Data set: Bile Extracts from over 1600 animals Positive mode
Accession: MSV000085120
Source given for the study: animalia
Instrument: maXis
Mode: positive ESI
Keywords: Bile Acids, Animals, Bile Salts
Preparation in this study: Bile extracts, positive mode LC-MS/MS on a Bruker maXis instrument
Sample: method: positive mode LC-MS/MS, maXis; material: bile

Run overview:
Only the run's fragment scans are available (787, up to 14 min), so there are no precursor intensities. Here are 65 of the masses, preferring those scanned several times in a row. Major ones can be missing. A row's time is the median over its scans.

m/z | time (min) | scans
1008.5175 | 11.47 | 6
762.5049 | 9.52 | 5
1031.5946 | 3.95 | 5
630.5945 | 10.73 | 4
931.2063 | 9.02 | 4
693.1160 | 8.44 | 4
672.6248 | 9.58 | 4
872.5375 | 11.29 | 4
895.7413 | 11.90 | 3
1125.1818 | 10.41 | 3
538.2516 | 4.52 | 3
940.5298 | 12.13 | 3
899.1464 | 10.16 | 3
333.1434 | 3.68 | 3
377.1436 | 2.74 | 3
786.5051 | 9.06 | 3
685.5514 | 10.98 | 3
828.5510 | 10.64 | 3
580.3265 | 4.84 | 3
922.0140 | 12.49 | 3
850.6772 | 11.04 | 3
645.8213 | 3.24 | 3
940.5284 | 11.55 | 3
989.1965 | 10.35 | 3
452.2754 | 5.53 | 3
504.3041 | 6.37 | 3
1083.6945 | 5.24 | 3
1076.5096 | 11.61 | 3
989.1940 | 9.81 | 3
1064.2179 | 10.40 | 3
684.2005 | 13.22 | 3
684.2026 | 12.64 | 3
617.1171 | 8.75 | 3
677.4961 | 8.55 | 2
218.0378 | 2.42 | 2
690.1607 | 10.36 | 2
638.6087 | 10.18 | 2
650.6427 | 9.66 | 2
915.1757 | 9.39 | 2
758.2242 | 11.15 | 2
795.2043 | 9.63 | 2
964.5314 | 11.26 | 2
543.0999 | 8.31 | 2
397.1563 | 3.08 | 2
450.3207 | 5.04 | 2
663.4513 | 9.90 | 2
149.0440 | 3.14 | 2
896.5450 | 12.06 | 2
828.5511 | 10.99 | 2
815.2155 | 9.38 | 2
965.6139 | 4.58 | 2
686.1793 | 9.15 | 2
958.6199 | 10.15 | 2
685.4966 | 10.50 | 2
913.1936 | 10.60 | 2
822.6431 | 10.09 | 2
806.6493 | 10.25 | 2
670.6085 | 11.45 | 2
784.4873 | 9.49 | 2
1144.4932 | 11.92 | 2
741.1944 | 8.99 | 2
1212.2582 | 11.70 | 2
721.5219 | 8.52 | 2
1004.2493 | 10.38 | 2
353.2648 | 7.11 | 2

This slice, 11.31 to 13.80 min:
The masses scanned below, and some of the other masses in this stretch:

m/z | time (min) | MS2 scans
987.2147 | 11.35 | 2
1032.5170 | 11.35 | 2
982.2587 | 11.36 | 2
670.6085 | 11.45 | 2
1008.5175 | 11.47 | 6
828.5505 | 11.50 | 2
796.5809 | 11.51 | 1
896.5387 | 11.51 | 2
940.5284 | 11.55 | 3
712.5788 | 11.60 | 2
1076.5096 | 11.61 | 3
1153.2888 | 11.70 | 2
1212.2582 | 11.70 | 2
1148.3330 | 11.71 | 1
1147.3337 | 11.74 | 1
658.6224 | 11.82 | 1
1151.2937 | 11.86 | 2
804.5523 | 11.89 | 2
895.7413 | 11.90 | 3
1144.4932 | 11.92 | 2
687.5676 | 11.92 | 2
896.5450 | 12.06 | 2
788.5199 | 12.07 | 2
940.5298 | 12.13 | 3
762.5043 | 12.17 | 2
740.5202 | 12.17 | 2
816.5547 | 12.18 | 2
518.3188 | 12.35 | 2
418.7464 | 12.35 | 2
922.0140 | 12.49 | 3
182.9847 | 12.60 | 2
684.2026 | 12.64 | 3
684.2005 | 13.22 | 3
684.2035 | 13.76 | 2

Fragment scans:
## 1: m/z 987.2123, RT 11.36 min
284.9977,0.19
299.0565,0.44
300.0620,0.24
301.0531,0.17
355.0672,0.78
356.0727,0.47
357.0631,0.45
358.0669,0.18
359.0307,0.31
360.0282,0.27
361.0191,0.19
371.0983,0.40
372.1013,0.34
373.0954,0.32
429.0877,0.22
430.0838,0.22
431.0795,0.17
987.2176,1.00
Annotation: Reads as siloxane background ion. A better scan would help confirm this. Estimated probability 0.93.

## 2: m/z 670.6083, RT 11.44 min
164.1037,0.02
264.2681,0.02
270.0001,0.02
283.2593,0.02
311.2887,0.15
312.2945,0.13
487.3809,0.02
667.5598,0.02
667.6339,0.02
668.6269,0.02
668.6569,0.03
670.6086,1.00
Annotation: Ion formula probably C44H80NO3+. A better scan would help confirm this.

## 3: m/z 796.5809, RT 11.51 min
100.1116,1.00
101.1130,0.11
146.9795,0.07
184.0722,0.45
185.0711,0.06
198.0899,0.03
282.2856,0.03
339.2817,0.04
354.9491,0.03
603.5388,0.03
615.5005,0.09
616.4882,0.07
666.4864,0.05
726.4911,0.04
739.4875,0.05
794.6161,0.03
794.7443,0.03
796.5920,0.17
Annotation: Likely formula C45H82NO8P ([M+H]+, ion C45H83NO8P+). Estimated probability 0.81. Likely class: Glycerophospholipids.
Assigned peaks: 796.5920 C45H83NO8P+ (precursor); 666.4864 C38H69NO6P+; 100.1116 C6H14N+

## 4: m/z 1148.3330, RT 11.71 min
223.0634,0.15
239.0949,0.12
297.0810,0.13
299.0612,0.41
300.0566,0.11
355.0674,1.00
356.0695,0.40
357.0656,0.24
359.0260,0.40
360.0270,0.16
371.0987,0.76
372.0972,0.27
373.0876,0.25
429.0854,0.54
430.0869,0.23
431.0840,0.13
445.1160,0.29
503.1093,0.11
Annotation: Reads as siloxane background ion. Estimated probability 0.95.

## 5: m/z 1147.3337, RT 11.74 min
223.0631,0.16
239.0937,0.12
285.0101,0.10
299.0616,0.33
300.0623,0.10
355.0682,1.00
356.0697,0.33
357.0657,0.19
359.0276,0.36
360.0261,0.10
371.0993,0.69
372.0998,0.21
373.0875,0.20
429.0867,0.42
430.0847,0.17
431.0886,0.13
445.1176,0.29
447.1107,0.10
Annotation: Reads as siloxane background ion. Estimated probability 0.95.

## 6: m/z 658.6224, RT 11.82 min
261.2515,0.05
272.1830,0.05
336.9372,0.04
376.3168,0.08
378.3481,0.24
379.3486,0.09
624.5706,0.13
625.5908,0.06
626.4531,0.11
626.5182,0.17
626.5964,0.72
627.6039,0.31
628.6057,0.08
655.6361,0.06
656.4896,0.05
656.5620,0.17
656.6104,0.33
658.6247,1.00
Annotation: Reads as inorganic or metal-containing ion. Estimated probability 0.80.

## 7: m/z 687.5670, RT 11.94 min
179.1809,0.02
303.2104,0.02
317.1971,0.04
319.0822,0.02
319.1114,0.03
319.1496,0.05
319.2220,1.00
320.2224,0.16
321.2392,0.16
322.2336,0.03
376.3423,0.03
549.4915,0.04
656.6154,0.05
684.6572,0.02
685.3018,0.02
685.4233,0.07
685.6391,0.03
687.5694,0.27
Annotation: Likely the lipid CE 18:2;O (C45H76O3, [M+Na]+). Estimated probability 0.78.
Assigned peaks: 687.5694 C45H76NaO3+ (precursor); 321.2392 C18H34NaO3+; 319.2220 C18H32NaO3+

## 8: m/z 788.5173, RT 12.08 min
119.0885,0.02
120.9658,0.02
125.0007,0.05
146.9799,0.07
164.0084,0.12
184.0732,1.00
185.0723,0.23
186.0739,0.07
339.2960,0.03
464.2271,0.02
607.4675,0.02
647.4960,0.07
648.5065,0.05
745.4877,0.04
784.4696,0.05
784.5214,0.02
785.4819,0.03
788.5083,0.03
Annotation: Ion formula probably C43H76NNaO8P+. A better scan would help confirm this. Estimated probability 0.77.
Assigned peaks: 164.0084 C2H8NNaO4P+

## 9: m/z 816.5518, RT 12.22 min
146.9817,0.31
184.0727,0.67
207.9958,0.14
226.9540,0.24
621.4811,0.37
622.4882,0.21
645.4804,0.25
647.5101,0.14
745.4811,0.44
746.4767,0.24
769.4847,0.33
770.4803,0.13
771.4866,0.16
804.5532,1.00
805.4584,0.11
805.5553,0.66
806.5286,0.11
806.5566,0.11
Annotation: Ion formula probably C47H79NO8P+.
Assigned peaks: 746.4767 C42H69NO8P+ loss of C5H10; 745.4811 C43H70O8P+ loss of C4H9N; 645.4804 C36H70O7P+

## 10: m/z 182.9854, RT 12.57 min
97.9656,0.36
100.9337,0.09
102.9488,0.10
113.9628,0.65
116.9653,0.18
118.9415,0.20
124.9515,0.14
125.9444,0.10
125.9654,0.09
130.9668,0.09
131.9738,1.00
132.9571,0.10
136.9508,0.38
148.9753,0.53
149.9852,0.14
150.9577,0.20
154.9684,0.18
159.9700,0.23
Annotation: Reads as inorganic or metal-containing ion. Estimated probability 0.80.

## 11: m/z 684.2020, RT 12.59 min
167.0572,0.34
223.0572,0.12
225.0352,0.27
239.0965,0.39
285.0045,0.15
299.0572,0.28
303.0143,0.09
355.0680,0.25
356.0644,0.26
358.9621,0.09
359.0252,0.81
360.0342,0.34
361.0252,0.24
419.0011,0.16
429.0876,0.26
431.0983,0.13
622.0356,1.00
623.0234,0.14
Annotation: Reads as siloxane background ion. A better scan would help confirm this. Estimated probability 0.93.

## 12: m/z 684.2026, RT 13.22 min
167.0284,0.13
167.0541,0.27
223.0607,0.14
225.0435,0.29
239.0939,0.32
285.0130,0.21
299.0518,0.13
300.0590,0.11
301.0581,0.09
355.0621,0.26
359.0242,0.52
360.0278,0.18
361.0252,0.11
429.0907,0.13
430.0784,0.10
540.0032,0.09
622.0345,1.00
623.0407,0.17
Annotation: Reads as siloxane background ion. A better scan would help confirm this. Estimated probability 0.92.

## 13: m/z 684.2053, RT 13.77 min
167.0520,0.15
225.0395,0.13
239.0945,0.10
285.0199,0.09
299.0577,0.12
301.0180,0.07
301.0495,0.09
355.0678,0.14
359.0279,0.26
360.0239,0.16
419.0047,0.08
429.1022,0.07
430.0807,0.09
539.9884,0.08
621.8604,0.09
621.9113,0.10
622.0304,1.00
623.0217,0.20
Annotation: Reads as siloxane background ion. A better scan would help confirm this. Estimated probability 0.93.

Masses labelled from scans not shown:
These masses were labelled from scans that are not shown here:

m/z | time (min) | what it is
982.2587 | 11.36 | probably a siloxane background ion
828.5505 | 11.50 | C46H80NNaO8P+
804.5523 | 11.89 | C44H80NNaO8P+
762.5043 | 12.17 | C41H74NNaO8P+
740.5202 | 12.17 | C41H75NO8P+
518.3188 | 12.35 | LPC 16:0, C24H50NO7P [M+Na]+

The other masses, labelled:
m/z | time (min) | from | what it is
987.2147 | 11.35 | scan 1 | probably a siloxane background ion
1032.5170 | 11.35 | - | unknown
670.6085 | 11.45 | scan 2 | tentatively C44H80NO3+
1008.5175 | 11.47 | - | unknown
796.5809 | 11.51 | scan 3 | probably C45H82NO8P [M+H]+
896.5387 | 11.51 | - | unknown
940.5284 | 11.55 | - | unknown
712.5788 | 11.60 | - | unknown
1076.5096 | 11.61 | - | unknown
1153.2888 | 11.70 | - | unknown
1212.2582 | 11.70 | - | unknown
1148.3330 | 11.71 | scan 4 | probably a siloxane background ion
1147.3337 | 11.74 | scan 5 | probably a siloxane background ion
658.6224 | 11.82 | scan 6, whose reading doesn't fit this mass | unknown
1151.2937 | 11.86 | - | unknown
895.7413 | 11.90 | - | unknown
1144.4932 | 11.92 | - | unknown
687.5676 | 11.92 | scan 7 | likely CE 18:2;O, C45H76O3 [M+Na]+
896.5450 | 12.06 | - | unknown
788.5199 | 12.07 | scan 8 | tentatively C43H76NNaO8P+
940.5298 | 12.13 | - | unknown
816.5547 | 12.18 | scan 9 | tentatively C47H79NO8P+
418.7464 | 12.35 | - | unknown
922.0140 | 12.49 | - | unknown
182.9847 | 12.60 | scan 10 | probably an inorganic or metal-containing ion
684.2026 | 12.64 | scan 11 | probably a siloxane background ion
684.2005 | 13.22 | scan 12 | probably a siloxane background ion
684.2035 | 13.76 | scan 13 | probably a siloxane background ion